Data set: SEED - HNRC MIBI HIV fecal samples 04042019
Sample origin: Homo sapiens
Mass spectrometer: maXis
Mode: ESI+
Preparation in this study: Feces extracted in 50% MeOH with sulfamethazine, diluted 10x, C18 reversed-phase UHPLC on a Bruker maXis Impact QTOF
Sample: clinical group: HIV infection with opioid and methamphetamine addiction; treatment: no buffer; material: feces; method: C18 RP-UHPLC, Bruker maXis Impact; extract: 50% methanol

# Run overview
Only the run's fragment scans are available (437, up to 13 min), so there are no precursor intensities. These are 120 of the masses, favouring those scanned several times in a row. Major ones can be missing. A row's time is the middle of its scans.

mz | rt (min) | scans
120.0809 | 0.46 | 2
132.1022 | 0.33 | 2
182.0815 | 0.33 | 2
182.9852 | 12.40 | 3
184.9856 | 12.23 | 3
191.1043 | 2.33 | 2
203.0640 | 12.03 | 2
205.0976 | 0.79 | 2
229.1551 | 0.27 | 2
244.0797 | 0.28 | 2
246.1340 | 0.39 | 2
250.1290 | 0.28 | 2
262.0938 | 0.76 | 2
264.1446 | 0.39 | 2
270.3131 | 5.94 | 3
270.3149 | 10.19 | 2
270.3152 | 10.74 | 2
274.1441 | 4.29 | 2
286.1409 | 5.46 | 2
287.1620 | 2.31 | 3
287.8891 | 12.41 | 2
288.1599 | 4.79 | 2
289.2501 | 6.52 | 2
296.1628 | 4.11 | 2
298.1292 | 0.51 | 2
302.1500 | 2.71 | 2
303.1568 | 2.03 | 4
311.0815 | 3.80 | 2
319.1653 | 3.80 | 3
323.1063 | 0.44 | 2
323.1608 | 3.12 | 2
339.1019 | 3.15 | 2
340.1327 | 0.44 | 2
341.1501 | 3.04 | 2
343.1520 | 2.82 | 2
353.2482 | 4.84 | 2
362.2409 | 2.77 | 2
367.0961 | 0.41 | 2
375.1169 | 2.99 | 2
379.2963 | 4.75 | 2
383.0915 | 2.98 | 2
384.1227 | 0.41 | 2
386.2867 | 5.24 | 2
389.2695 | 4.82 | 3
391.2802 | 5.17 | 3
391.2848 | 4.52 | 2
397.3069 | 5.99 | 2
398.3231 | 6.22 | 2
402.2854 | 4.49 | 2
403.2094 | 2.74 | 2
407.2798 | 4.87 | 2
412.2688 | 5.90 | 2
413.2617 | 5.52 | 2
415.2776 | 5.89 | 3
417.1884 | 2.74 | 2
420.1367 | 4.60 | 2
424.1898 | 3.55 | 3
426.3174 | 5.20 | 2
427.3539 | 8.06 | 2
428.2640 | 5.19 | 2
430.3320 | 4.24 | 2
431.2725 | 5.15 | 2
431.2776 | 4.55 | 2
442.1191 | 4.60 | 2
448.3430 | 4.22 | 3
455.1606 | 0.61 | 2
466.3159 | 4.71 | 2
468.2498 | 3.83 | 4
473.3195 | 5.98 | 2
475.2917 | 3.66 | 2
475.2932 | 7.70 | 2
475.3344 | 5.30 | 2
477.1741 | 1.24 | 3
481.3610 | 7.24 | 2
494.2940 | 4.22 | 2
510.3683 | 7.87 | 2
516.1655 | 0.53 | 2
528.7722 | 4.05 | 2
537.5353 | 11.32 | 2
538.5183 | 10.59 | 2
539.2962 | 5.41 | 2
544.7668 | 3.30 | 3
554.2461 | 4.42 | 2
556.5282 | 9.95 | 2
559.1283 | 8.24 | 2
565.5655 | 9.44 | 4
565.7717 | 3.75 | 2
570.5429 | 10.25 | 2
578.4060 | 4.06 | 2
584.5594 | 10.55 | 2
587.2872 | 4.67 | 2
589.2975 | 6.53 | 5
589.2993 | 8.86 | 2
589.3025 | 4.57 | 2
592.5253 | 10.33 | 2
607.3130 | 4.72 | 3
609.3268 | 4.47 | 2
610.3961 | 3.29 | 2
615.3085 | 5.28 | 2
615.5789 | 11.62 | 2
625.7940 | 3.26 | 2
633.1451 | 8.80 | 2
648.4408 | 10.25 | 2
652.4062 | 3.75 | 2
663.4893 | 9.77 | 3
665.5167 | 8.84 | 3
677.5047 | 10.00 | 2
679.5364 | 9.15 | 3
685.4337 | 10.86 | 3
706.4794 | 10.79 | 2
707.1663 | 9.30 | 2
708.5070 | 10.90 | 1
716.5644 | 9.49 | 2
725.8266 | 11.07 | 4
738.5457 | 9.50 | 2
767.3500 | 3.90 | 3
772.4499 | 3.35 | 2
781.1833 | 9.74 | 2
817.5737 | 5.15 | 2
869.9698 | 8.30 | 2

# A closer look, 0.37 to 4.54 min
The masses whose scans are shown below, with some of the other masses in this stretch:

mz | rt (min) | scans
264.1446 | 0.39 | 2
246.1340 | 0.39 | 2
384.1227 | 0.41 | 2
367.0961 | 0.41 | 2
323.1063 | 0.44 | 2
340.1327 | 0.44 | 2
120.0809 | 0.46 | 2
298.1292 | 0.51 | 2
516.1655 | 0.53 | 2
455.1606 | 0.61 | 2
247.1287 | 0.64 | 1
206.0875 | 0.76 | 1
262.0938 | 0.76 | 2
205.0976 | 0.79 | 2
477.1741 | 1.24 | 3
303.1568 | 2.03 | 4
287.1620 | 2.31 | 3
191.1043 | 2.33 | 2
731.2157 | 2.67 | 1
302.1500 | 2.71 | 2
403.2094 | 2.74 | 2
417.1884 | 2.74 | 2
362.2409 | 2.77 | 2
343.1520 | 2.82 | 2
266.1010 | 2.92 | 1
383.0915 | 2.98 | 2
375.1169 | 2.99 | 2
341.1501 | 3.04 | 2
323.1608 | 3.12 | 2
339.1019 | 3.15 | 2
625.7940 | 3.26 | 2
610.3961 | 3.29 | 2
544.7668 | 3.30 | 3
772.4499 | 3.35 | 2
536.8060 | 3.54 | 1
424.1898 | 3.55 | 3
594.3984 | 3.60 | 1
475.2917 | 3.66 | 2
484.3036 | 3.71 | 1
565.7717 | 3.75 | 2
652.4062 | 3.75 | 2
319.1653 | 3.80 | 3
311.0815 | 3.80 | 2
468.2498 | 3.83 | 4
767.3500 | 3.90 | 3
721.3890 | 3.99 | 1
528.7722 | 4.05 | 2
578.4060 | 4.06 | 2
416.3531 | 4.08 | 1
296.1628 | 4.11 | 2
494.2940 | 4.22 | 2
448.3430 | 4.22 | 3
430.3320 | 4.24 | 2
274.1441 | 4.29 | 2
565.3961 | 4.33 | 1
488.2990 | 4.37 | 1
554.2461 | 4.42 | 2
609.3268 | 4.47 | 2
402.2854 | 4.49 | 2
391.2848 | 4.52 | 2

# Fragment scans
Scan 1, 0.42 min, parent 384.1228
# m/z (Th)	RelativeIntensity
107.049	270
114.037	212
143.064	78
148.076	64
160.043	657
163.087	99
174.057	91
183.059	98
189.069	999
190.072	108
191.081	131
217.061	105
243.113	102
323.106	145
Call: [M+H]+ of C16H21N3O6S; a weak lead is amoxicilloic acid, CC1(C)SC(C(NC(=O)C(N)c2ccc(O)cc2)C(=O)O)NC1C(=O)O or something close to it.
Fragment ions:
- 107.049 C7H7O+
- 114.037 C5H8NS+
- 143.064 C6H11N2S+
- 148.076 C9H10NO+
- 160.043 C6H10NO2S+
- 163.087 C9H11N2O+
- 174.057 C7H12NO2S+
- 183.059 C8H11N2OS+
- 191.081 C10H11N2O2+
- 217.061 C11H9N2O3+
- 243.113 C14H15N2O2+
- 323.106 C15H19N2O4S+ (CH3NO2 lost)

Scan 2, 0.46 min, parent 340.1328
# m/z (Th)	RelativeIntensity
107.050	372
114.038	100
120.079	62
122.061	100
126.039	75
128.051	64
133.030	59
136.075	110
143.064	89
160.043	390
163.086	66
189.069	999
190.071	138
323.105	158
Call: Tentatively CC1(C)SC(CNC(=O)C(N)c2ccc(O)cc2)NC1C(=O)O (C15H21N3O4S, [M+H]+). Class: Carboxylic acids and derivatives.
Candidates for C15H21N3O4S [M+H]+, with the chance of each:
- 60% CC1(C)SC(CNC(=O)C(N)c2ccc(O)cc2)NC1C(=O)O
- 40% other
Fragment ions:
- 107.050 C7H7O+
- 114.038 C5H8NS+
- 128.051 C9H6N+
- 133.030 C8H5O2+
- 136.075 C8H10NO+
- 143.064 C6H11N2S+
- 160.043 C6H10NO2S+
- 163.086 C9H11N2O+
- 189.069 C7H13N2O2S+
- 323.105 C15H19N2O4S+ (NH3 lost)

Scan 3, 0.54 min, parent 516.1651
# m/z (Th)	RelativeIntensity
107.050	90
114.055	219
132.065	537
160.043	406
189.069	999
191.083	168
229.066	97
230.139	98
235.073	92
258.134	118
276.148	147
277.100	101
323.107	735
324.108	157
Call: Low-mass fragments fit 132.065 C5H10NO3+, 114.055 C5H8NO2+, 107.050 C7H7O+. Formula: undetermined. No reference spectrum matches.

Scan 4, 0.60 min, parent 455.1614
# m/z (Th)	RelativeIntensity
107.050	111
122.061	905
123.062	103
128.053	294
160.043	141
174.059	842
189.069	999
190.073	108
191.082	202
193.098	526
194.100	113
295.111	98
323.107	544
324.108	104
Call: Likely formula C19H26N4O7S ([M+H]+, ion C19H27N4O7S+). Class: Carboxylic acids and derivatives.
Candidates for C19H26N4O7S [M+H]+, with the chance of each:
- 10% CC(N)C(=O)NC(C(=O)NC(C(=O)O)C1NC(C(=O)O)C(C)(C)S1)c1ccc(O)cc1 (in silico)
- 90% other
Fragment ions:
- 107.050 C7H7O+
- 122.061 C7H8NO+
- 128.053 C6H10NS+
- 160.043 C6H10NO2S+
- 174.059 C7H12NO2S+
- 191.082 C10H11N2O2+
- 193.098 C10H13N2O2+
- 295.111 C14H19N2O3S+
- 323.107 C15H19N2O4S+

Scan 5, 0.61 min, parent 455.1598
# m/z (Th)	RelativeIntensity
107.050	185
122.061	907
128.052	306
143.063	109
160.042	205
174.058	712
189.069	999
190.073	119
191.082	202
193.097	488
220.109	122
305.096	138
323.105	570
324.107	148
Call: Likely formula C19H26N4O7S ([M+H]+, ion C19H27N4O7S+). Class: Carboxylic acids and derivatives.
Candidates for C19H26N4O7S [M+H]+, with the chance of each:
- 10% CC(N)C(=O)NC(C(=O)NC(C(=O)O)C1NC(C(=O)O)C(C)(C)S1)c1ccc(O)cc1 (in silico)
- 90% other
Fragment ions:
- 107.050 C7H7O+
- 122.061 C7H8NO+
- 128.052 C6H10NS+
- 143.063 C6H11N2S+
- 160.042 C6H10NO2S+
- 174.058 C7H12NO2S+
- 191.082 C10H11N2O2+
- 193.097 C10H13N2O2+
- 220.109 C11H14N3O2+
- 305.096 C15H17N2O3S+

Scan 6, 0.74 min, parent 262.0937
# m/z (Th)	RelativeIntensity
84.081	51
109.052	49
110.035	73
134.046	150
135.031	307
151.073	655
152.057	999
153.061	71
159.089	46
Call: Likely formula C11H11N5O3 ([M+H]+, ion C11H12N5O3+).
Fragment ions:
- 110.035 C4H4N3O+
- 134.046 C5H4N5+
- 135.031 C5H3N4O+
- 152.057 C5H6N5O+

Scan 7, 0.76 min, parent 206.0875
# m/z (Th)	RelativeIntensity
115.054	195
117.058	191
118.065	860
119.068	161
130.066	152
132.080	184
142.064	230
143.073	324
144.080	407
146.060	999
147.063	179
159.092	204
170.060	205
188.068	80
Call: Low-mass fragments fit 130.066 C9H8N+. Often a marker: 130.066 (indole methylene); isomers are possible. Formula: undetermined. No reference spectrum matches.

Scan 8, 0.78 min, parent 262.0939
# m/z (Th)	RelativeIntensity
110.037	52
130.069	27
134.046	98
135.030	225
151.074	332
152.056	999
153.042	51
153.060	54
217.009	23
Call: Likely formula C11H11N5O3 ([M+H]+, ion C11H12N5O3+).
Fragment ions:
- 134.046 C5H4N5+
- 135.030 C5H3N4O+
- 152.056 C5H6N5O+
- 153.042 C5H5N4O2+

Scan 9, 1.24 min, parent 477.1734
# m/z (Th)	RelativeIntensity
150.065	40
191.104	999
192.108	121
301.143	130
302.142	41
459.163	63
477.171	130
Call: Mass differences fit C6H8O6 to 301.143. Formula: undetermined. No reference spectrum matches.

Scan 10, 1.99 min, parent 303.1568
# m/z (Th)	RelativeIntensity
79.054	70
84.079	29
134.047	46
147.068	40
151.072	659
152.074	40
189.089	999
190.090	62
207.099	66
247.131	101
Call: Likely formula C14H18N6O2 ([M+H]+, ion C14H19N6O2+). Class: Nucleoside and nucleotide analogues.
Fragment ions:
- 79.054 C6H7+
- 189.089 C8H9N6+
- 207.099 C8H11N6O+ (C6H8O lost)

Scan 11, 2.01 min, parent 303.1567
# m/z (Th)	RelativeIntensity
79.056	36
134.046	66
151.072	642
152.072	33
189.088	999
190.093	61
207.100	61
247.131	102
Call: Likely formula C14H18N6O2 ([M+H]+, ion C14H19N6O2+). Class: Nucleoside and nucleotide analogues.
Fragment ions:
- 134.046 C5H4N5+
- 189.088 C8H9N6+
- 207.100 C8H11N6O+ (C6H8O lost)
- 247.131 C11H15N6O+ (C3H4O lost)

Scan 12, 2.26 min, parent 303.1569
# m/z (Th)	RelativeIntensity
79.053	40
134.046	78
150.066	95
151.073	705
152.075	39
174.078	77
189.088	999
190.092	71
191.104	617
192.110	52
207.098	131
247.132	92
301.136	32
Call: Likely formula C14H18N6O2 ([M+H]+, ion C14H19N6O2+).
Candidates for C14H18N6O2 [M+H]+, with the chance of each:
- 27% Nc1nc(NC2CC2)c2ncn(C=C3CC3(CO)CO)c2n1
- 5% Nc1nc(NC2CC2)c2c(n1)n(C1C=CC(CO)C1)c[n+]2[O-]
- 3% C=CCNc1nc(N)nc2c1ncn2C=C1CC1(CO)CO
- 65% other
Fragment ions:
- 79.053 C6H7+
- 134.046 C5H4N5+
- 150.066 C7H8N3O+
- 174.078 C8H8N5+
- 189.088 C8H9N6+
- 191.104 C8H11N6+
- 207.098 C8H11N6O+ (C6H8O lost)

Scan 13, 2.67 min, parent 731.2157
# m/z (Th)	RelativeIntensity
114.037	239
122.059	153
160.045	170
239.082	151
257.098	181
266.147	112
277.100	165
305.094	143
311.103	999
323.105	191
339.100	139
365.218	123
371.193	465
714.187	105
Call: Ion formula probably C32H39N6O10S2+. A better scan would help confirm this.
Candidates for C16H19N3O5S [2M+H]+, with the chance of each:
- 27% Amoxicillin, CC1(C)SC2C(NC(=O)C(N)c3ccc(O)cc3)C(=O)N2C1C(=O)O
- 4% amoxicillin diketopiperazine, CC1(C)SC(C2NC(=O)C(c3ccc(O)cc3)NC2=O)NC1C(=O)O
- 69% other
Fragment ions:
- 114.037 C5H8NS+
- 122.059 C7H8NO+
- 714.187 C32H36N5O10S2+ (NH3 lost)

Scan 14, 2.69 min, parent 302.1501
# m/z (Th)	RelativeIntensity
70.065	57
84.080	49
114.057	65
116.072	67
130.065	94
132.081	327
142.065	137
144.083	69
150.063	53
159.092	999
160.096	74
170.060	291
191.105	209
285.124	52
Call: Likely trp-pro, NC(Cc1c[nH]c2ccccc12)C(=O)N1CCCC1C(=O)O or a close isomer (C16H19N3O3, [M+H]+). Class: Carboxylic acids and derivatives.
Fragment ions:
- 70.065 C4H8N+
- 84.080 C5H10N+
- 130.065 C9H8N+
- 132.081 C9H10N+
- 142.065 C10H8N+
- 159.092 C10H11N2+
- 170.060 C11H8NO+
- 285.124 C16H17N2O3+ (NH3 lost)

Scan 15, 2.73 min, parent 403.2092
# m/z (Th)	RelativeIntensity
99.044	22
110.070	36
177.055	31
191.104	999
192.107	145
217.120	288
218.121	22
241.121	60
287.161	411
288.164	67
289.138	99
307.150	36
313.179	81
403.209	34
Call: Likely formula C19H26N6O4 ([M+H]+, ion C19H27N6O4+).
Fragment ions:
- 287.161 C14H19N6O+
- 313.179 C16H21N6O+ (C3H6O3 lost)
- 403.209 C19H27N6O4+ precursor

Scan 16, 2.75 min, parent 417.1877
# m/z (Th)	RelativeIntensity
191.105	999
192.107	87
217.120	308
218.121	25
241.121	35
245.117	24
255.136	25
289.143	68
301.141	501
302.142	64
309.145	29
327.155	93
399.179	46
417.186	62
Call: Formula: undetermined. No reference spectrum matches.

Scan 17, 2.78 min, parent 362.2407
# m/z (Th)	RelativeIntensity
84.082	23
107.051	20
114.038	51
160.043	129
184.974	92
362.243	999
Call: Ion formula C18H33N3NaO3+; adduct and structure open. Another ion of the same compound would help confirm this.

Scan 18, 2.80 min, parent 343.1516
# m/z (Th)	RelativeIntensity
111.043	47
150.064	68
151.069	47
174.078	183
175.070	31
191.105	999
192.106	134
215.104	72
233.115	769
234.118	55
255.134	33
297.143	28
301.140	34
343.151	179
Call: Likely formula C16H18N6O3 ([M+H]+, ion C16H19N6O3+).
Candidates for C16H18N6O3 [M+H]+, with the chance of each:
- 18% CC(=O)Nc1nc(NC2CC2)c2ncn(C3C=CC(C(=O)O)C3)c2n1 (in silico)
- 82% other
Fragment ions:
- 111.043 C6H7O2+
- 174.078 C8H8N5+
- 191.105 C8H11N6+
- 215.104 C10H11N6+
- 233.115 C10H13N6O+
- 343.151 C16H19N6O3+ precursor

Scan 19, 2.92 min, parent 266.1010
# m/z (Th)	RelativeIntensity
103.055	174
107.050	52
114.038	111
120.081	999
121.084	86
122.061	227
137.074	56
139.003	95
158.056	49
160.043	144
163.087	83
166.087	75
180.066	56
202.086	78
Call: Likely formula C13H15NO5 ([M+H]+, ion C13H16NO5+). Class: Carboxylic acids and derivatives.
Candidates for C13H15NO5 [M+H]+, with the chance of each:
- 39% N-succinyl-phenylalanine, O=C(O)CCC(=O)NC(Cc1ccccc1)C(=O)O
- 4% CC(C(=O)O)C(=O)NC(Cc1ccccc1)C(=O)O
- 57% other
Fragment ions:
- 103.055 C8H7+
- 107.050 C7H7O+
- 120.081 C8H10N+
- 122.061 C7H8NO+
- 166.087 C9H12NO2+
- 180.066 C9H10NO3+ (C4H6O2 lost)
- 202.086 C12H12NO2+ (CH2O2 + H2O lost)

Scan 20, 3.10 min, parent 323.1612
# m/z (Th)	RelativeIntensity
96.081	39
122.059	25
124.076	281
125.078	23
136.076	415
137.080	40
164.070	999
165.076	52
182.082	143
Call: Ion formula probably C16H23N2O5+.
Fragment ions:
- 124.076 C7H10NO+
- 136.076 C8H10NO+
- 164.070 C9H10NO2+
- 182.082 C9H12NO3+

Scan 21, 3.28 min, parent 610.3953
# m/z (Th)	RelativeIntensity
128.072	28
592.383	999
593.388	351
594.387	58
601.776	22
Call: Mass differences fit H2O to 592.383. Candidate ion formulas, none certain: C33H56NO9+ 0.83. Top candidate: [M+H]+ of C33H55NO9. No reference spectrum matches.

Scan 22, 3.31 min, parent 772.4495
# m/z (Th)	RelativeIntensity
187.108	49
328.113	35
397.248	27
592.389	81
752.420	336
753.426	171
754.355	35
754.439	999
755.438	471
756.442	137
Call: Likely formula C39H65NO14 ([M+H]+, ion C39H66NO14+).
Fragment ions:
- 592.389 C33H54NO8+
- 754.439 C39H64NO13+ (H2O lost)

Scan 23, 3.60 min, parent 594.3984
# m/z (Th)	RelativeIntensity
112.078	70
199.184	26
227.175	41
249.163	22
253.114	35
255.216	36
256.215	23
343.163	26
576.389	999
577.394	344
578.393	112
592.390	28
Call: Likely formula C33H55NO8 ([M+H]+, ion C33H56NO8+). Class: Steroids and steroid derivatives.
Candidates for C33H55NO8 [M+H]+, with the chance of each:
- 18% CC1CNC2(OC3CC4C5CCC6CC(OC7OC(CO)C(O)C(O)C7O)CCC6(C)C5CCC4(C)C3C2C)C(O)C1 (in silico)
- 82% other
Fragment ions:
- 576.389 C33H54NO7+ (H2O lost)

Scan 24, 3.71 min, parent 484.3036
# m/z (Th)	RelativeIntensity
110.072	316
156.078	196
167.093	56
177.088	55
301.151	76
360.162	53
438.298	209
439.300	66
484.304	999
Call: Likely formula C24H41N3O7 ([M+H]+, ion C24H42N3O7+). Class: Carboxylic acids and derivatives.
Candidates for C24H41N3O7 [M+H]+, with the chance of each:
- 11% CC(CCCCCCCCCC(=O)NC(Cc1cnc[nH]1)C(=O)O)OC1OC(C)C(O)CC1O (in silico)
- 89% other
Fragment ions:
- 167.093 C6H15O5+
- 177.088 C6H13N2O4+
- 438.298 C23H40N3O5+ (CH2O2 lost)
- 484.304 C24H42N3O7+ precursor

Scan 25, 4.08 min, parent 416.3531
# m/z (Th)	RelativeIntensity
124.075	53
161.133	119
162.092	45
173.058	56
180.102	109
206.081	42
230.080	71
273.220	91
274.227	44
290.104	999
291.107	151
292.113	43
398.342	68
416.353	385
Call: Likely formula C27H45NO2 ([M+H]+, ion C27H46NO2+). Much of the strong signal is not assigned to this ion.

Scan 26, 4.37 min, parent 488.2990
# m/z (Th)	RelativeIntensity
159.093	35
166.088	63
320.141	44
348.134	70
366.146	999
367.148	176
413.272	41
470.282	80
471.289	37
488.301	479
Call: Ion formula probably C26H43NNaO6+. Much of the strong signal is not assigned to this ion.

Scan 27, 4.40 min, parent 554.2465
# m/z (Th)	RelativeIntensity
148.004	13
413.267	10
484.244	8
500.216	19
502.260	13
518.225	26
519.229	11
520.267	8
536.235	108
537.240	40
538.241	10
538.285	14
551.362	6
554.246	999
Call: Mass differences fit H2O to 536.235, 2 H2O to 518.225, 3 H2O to 500.216. Formula: undetermined. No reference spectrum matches.

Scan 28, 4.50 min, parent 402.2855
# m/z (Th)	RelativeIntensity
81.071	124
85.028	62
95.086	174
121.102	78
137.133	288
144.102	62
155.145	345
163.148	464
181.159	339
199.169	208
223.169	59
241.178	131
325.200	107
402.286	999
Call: Likely formula C21H39NO6 ([M+H]+, ion C21H40NO6+).
Fragment ions:
- 81.071 C6H9+
- 85.028 C4H5O2+
- 95.086 C7H11+
- 121.102 C9H13+
- 137.133 C10H17+
- 144.102 C7H14NO2+
- 163.148 C12H19+
- 181.159 C12H21O+
- 199.169 C12H23O2+
- 223.169 C14H23O2+
- 241.178 C14H25O3+
- 325.200 C18H29O5+
- 402.286 C21H40NO6+ precursor

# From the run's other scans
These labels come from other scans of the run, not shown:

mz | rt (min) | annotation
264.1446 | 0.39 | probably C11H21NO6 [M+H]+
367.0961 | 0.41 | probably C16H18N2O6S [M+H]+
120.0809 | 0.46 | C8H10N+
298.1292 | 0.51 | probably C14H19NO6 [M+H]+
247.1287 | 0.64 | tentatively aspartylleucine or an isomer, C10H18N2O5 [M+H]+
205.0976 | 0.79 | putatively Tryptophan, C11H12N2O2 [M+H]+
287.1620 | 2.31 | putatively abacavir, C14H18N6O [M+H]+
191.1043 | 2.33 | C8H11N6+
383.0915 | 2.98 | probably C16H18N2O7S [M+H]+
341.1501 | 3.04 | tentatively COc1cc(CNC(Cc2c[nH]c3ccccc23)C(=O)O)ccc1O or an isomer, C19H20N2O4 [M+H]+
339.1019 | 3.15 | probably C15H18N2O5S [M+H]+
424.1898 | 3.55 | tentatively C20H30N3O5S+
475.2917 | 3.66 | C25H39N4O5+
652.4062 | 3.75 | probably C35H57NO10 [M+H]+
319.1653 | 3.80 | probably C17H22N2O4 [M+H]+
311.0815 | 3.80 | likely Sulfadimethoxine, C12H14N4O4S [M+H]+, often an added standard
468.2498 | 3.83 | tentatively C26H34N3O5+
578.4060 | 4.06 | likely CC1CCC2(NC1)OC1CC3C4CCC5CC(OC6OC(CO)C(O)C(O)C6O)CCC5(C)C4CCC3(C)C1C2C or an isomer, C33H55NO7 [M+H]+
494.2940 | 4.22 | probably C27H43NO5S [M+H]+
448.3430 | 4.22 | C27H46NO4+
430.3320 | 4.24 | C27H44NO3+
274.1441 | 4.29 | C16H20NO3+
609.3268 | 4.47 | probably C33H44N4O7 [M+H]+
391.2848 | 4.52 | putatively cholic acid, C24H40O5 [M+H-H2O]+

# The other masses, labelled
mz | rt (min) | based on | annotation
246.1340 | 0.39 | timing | probably [M+H-H2O]+ of the molecule that gives 264.1446 (C11H21NO6)
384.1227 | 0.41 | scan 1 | tentatively amoxicilloic acid or an isomer, C16H21N3O6S [M+H]+
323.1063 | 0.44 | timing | probably [M+H-NH3]+ of the molecule that gives 340.1327 (tentatively CC1(C)SC(CNC(=O)C(N)c2ccc(O)cc2)NC1C(=O)O)
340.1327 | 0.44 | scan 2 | tentatively CC1(C)SC(CNC(=O)C(N)c2ccc(O)cc2)NC1C(=O)O, C15H21N3O4S [M+H]+
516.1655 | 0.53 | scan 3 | unassigned
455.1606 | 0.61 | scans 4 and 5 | probably C19H26N4O7S [M+H]+
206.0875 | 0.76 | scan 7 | unassigned
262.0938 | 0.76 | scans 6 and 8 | probably C11H11N5O3 [M+H]+
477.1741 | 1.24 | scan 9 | unassigned
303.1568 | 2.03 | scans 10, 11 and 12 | probably C14H18N6O2 [M+H]+
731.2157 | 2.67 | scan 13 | tentatively C32H39N6O10S2+
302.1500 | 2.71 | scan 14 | likely trp-pro or an isomer, C16H19N3O3 [M+H]+
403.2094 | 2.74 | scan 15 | probably C19H26N6O4 [M+H]+
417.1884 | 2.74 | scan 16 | unassigned
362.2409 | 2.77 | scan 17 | probably C18H33N3NaO3+
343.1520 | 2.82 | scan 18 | probably C16H18N6O3 [M+H]+
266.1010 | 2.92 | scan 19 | probably C13H15NO5 [M+H]+
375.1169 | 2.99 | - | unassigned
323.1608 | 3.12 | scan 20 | tentatively C16H23N2O5+
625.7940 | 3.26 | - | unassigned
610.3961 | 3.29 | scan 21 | unassigned
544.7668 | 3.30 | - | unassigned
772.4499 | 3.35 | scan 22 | probably C39H65NO14 [M+H]+
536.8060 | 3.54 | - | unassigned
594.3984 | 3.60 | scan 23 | probably C33H55NO8 [M+H]+
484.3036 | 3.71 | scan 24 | probably C24H41N3O7 [M+H]+
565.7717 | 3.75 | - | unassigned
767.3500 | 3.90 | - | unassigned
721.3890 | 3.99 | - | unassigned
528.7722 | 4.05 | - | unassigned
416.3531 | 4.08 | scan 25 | probably C27H45NO2 [M+H]+ (the spectrum may be mixed)
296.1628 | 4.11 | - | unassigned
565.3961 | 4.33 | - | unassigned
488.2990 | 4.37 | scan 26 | tentatively C26H43NNaO6+ (the spectrum may be mixed)
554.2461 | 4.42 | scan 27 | unassigned
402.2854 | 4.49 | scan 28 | probably C21H39NO6 [M+H]+

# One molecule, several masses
- At 0.39 min, 2 masses probably come from one molecule, C11H21NO6: 264.1446 [M+H]+ and 246.1340 [M+H-H2O]+.
- At 0.44 min, 2 masses probably come from one molecule, tentatively CC1(C)SC(CNC(=O)C(N)c2ccc(O)cc2)NC1C(=O)O (C15H21N3O4S): 340.1327 [M+H]+ and 323.1063 [M+H-NH3]+.